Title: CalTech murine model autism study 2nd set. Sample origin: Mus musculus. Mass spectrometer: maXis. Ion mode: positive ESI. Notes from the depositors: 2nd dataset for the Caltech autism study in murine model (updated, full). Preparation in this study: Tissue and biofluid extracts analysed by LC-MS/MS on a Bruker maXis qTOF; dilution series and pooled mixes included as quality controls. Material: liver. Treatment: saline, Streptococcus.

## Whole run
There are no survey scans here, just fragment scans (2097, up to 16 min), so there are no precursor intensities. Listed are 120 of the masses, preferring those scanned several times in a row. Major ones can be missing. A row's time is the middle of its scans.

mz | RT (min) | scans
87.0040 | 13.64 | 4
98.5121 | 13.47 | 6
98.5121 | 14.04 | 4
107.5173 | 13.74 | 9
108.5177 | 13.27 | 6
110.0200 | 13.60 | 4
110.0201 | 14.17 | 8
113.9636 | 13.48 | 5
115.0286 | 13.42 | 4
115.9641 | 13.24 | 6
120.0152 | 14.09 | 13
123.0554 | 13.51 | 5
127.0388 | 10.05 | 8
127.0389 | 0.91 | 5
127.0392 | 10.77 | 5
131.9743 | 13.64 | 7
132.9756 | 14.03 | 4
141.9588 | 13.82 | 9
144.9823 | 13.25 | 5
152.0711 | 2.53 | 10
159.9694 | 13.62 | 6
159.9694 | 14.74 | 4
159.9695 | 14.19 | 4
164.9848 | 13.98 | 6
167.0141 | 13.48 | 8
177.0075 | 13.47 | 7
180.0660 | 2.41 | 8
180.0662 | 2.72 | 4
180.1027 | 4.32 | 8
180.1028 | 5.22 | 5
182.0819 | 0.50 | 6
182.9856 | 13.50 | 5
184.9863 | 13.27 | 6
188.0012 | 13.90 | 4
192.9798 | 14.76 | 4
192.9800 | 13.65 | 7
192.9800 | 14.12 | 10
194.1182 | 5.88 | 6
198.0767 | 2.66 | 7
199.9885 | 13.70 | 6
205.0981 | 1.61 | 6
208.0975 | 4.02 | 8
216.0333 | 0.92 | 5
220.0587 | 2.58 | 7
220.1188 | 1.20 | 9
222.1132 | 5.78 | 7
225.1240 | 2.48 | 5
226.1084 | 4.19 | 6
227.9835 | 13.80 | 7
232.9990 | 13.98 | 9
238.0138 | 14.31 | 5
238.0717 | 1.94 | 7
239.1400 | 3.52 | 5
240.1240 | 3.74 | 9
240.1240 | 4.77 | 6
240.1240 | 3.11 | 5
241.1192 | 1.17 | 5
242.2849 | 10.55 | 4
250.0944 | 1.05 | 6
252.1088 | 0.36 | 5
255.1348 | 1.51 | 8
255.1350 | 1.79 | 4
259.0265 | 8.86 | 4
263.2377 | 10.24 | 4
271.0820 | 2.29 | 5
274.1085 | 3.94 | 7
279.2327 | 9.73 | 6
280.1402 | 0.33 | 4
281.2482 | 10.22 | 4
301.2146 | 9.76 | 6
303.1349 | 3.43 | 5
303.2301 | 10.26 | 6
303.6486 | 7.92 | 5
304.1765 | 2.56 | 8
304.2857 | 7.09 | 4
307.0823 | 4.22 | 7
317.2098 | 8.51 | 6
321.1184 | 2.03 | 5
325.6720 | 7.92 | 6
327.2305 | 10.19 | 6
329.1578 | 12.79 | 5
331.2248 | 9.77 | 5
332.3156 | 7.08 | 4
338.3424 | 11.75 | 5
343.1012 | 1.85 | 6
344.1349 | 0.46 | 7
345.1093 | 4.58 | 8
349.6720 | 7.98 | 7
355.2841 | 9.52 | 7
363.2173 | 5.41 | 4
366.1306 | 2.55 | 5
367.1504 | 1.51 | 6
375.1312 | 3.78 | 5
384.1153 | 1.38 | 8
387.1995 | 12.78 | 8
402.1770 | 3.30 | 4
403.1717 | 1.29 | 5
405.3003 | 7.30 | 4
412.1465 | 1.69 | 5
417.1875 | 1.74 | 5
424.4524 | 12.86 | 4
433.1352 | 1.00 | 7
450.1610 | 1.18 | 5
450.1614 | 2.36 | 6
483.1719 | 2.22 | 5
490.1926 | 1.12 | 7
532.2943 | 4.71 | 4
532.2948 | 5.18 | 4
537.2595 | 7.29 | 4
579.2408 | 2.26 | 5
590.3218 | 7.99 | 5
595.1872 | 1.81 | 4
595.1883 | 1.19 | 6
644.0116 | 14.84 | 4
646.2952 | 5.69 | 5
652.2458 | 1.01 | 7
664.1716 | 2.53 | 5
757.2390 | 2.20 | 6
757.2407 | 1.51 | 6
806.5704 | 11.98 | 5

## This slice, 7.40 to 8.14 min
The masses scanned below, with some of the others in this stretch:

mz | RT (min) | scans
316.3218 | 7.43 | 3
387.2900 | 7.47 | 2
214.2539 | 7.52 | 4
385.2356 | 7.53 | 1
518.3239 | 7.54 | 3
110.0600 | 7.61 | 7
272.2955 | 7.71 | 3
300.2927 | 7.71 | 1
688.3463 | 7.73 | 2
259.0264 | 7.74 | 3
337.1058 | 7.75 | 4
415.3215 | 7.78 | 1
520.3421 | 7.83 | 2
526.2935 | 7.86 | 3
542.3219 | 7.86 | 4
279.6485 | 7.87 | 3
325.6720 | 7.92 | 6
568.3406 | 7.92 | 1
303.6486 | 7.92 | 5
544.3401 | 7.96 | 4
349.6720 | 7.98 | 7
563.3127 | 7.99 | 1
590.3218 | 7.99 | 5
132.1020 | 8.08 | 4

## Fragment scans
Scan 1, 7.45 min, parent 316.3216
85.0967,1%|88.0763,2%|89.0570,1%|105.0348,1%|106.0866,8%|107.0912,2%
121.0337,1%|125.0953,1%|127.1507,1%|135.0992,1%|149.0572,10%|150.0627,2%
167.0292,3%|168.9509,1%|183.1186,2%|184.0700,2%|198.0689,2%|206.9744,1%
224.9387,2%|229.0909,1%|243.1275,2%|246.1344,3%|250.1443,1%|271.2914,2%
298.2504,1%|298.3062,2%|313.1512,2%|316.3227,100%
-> Ion formula probably C19H42NO2+.

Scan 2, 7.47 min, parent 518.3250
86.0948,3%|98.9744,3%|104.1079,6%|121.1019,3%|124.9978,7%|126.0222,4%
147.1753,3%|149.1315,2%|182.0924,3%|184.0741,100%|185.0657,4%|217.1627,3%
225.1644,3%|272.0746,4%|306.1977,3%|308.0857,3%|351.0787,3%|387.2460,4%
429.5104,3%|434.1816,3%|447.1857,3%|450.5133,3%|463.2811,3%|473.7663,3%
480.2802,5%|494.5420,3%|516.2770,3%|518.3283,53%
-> Lipid: LPC 18:3 (C26H48NO7P, [M+H]+).
Fragment ions: 104.1079 C5H14NO+; 184.0741 C5H15NO4P+; 518.3283 precursor

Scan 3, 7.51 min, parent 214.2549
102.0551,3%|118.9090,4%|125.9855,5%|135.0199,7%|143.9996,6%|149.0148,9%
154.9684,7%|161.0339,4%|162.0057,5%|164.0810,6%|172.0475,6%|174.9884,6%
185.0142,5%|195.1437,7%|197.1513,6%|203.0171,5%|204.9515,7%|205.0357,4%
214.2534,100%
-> Ion formula probably C14H32N+. This scan alone may not settle the call.

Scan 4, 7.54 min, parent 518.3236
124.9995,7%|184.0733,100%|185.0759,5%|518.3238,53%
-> Likely the lipid LPC 18:3 (C26H48NO7P, [M+H]+). (p = 0.85).
Fragment ions: 124.9995 C2H6O4P+; 184.0733 C5H15NO4P+; 518.3238 precursor

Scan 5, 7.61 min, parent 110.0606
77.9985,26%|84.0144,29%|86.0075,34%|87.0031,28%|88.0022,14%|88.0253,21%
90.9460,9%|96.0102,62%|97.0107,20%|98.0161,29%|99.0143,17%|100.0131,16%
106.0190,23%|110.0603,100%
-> Ion formula probably C6H8NO+. This scan alone may not settle the call. Some main peaks are unassigned, so the spectrum may be mixed.

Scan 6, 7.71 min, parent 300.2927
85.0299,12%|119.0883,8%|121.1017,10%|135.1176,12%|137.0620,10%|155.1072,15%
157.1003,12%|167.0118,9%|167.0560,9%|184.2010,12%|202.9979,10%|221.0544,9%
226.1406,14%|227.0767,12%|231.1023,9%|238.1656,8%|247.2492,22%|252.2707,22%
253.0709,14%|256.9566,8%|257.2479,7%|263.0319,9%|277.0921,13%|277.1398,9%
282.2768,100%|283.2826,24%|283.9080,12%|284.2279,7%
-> Ion formula probably C18H38NO2+. This scan alone may not settle the call.

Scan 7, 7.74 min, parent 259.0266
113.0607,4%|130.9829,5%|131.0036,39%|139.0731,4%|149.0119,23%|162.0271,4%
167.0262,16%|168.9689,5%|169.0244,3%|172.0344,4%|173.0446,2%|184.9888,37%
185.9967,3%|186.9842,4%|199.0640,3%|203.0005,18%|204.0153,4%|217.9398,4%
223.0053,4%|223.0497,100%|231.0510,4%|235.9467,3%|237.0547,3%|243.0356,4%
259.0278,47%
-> Likely iron adduct ion: FeC9H15O5+. (p = 0.80)

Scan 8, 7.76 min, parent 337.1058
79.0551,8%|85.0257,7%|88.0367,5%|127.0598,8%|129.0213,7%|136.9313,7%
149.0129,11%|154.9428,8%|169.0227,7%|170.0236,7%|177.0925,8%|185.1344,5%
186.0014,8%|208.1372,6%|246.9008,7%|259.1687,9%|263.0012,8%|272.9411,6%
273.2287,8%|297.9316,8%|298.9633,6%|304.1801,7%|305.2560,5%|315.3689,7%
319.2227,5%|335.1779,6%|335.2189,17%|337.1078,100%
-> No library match. No confident formula. By mass alone: 79.0551 C6H7+.

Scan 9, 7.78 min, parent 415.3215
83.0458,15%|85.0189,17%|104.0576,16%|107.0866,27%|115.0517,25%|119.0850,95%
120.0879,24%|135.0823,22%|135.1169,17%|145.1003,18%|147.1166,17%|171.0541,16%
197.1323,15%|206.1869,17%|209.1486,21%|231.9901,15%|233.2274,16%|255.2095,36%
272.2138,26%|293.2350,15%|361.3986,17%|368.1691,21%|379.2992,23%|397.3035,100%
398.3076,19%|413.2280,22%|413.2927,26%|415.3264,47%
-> The ion is C27H43O3+.

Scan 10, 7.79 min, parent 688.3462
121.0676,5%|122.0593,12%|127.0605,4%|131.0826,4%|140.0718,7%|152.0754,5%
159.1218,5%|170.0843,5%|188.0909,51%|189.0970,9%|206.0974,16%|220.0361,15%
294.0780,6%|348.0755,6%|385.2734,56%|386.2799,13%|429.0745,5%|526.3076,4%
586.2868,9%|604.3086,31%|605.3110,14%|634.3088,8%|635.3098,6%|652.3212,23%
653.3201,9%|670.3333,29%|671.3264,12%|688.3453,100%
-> [M+H]+ of C33H54NO12P; a weak lead is CCC=CCC=CCC=CCC=CCC=CCC=CCCC(=O)OC(CO)COP(=O)(O)OCCNCC1(O)OCC(O)C(O)C1O or something close to it. (p = 0.51).
Fragment ions: 122.0593 C7H8NO+; 140.0718 C7H10NO2+; 188.0909 C8H14NO4+; 206.0974 C15H12N+; 220.0361 C7H11NO5P+; 294.0780 C17H12NO4+; 386.2799 C21H41NO3P+; 526.3076 C31H45NO4P+; 634.3088 C30H51O12P+•; 652.3212 C33H51NO10P+ (loss of 2 H2O); 670.3333 C33H53NO11P+ (loss of H2O); 688.3453 precursor
Ranked candidates for C33H54NO12P [M+H]+: CCC=CCC=CCC=CCC=CCC=CCC=CCCC(=O)OC(CO)COP(=O)(O)OCCNCC1(O)OCC(O)C(O)C1O, p=0.37; CCC=CCC=CCC=CCC=CCC=CCC=CCCC(=O)OCC(O)COP(=O)(O)OCCNCC1(O)OCC(O)C(O)C1O, p=0.33; something else, p=0.30

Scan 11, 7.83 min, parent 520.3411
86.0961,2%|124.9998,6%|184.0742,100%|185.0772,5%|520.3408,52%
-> Likely the lipid LPC 18:2 (C26H50NO7P, [M+H]+). (p = 0.84).
Fragment ions: 124.9998 C2H6O4P+; 184.0742 C5H15NO4P+; 520.3408 precursor

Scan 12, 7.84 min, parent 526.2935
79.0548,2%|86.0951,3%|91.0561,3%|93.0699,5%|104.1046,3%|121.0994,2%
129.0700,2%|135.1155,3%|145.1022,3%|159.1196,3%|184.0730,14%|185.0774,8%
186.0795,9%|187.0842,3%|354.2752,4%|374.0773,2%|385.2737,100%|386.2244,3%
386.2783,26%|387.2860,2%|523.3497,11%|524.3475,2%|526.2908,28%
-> The ion is C27H45NO7P+. (p = 0.99). Class: Glycerophospholipids.
Fragment ions: 93.0699 C7H9+; 184.0730 C5H15NO4P+; 385.2737 C25H37O3+; 526.2908 precursor

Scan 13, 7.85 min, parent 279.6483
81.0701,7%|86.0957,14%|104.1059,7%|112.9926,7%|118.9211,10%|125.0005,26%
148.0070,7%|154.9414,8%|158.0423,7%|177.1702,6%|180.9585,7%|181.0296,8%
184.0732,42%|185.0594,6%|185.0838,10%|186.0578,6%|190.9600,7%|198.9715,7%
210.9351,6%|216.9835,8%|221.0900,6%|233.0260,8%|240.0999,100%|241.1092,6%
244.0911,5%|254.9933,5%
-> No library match. No confident formula.

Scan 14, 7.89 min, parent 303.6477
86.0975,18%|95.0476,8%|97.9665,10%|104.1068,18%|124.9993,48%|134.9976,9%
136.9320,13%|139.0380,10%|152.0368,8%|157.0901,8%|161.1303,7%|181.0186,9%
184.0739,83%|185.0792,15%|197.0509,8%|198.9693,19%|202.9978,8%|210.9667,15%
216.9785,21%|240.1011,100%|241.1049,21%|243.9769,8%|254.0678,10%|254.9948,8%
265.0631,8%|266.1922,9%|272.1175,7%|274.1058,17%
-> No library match. No confident formula. By mass alone: 86.0975 C5H12N+.

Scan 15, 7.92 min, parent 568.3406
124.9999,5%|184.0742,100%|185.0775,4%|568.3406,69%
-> Likely the lipid LPC 22:6 (C30H50NO7P, [M+H]+). (p = 0.83).
Fragment ions: 124.9999 C2H6O4P+; 184.0742 C5H15NO4P+; 568.3406 precursor

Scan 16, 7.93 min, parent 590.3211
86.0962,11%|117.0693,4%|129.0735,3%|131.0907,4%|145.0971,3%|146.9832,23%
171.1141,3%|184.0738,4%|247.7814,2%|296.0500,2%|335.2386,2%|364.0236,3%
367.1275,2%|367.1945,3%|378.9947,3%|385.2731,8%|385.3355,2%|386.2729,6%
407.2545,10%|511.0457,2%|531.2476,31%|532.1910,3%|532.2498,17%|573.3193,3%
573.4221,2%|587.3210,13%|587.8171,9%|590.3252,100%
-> Elutes with scan 15, and the two masses fit one molecule, C30H50NO7P, as [M+H]+ there and [M+Na]+ here. Tentatively the lipid LPC 22:6 (C30H50NO7P, [M+Na]+). (p = 0.60).
Fragment ions: 86.0962 C5H12N+; 117.0693 C9H9+; 146.9832 C2H5NaO4P+; 335.2386 C24H31O+; 367.1275 C16H25NaO6P+; 531.2476 C27H41NaO7P+ (loss of C3H9N); 573.3193 C30H49NNaO6P+•; 590.3252 precursor

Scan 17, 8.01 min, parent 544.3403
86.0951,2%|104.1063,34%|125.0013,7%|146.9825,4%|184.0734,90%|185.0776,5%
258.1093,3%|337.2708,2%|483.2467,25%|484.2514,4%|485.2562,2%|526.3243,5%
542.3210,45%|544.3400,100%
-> [M+H]+ of LPC 20:4, C28H50NO7P. (p = 0.93).
Fragment ions: 104.1063 C5H14NO+; 125.0013 C2H6O4P+; 184.0734 C5H15NO4P+; 544.3400 precursor

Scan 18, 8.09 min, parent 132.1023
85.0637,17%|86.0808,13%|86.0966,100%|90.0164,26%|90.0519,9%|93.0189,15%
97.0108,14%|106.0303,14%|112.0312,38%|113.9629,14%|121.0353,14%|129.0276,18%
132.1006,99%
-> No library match. No confident formula. Neutral losses: CH2O2 to 86.0966. By mass alone: 86.0966 C5H12N+. Commonly read as 86.0966 (leucine or isoleucine immonium), though other structures fit.

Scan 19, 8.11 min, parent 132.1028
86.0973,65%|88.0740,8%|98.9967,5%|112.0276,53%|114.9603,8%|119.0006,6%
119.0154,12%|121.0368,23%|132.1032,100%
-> C6H14NO2+; most likely C6H13NO2 as [M+H]+. No structure assigned.

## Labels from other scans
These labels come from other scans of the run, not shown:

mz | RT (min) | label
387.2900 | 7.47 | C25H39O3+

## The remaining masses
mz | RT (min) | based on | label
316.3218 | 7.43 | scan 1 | tentatively C19H42NO2+
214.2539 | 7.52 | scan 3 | tentatively C14H32N+
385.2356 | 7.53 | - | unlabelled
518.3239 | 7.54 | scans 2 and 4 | LPC 18:3, C26H48NO7P [M+H]+
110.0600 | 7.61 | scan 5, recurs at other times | tentatively C6H8NO+ (the spectrum may be mixed) (perhaps background, or a peak's tail)
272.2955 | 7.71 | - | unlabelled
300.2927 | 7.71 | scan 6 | tentatively C18H38NO2+
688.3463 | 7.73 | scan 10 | tentatively CCC=CCC=CCC=CCC=CCC=CCC=CCCC(=O)OC(CO)COP(=O)(O)OCCNCC1(O)OCC(O)C(O)C1O or an isomer, C33H54NO12P [M+H]+
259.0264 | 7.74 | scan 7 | probably an iron adduct ion
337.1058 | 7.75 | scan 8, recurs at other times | unlabelled (perhaps background, or a peak's tail)
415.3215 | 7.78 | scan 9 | probably C27H43O3+
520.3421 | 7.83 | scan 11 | likely LPC 18:2, C26H50NO7P [M+H]+
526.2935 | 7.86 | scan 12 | C27H45NO7P+
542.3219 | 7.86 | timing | probably [M+Na]+ of the molecule that gives 520.3421 (likely LPC 18:2)
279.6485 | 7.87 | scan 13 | unlabelled
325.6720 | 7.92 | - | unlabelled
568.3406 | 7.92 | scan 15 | likely LPC 22:6, C30H50NO7P [M+H]+
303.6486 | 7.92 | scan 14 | unlabelled
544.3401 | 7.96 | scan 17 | LPC 20:4, C28H50NO7P [M+H]+
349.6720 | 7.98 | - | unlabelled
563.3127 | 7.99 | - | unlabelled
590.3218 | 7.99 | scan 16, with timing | probably [M+Na]+ of the molecule that gives 568.3406 (likely LPC 22:6)
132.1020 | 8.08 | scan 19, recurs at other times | probably C6H13NO2 [M+H]+ (perhaps background, or a peak's tail)

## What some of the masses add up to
- At 7.83 min, 2 masses probably come from one molecule, likely LPC 18:2 (C26H50NO7P): 520.3421 [M+H]+ and 542.3219 [M+Na]+.
- At 7.92 min, 2 masses probably come from one molecule, likely LPC 22:6 (C30H50NO7P): 568.3406 [M+H]+ and 590.3218 [M+Na]+.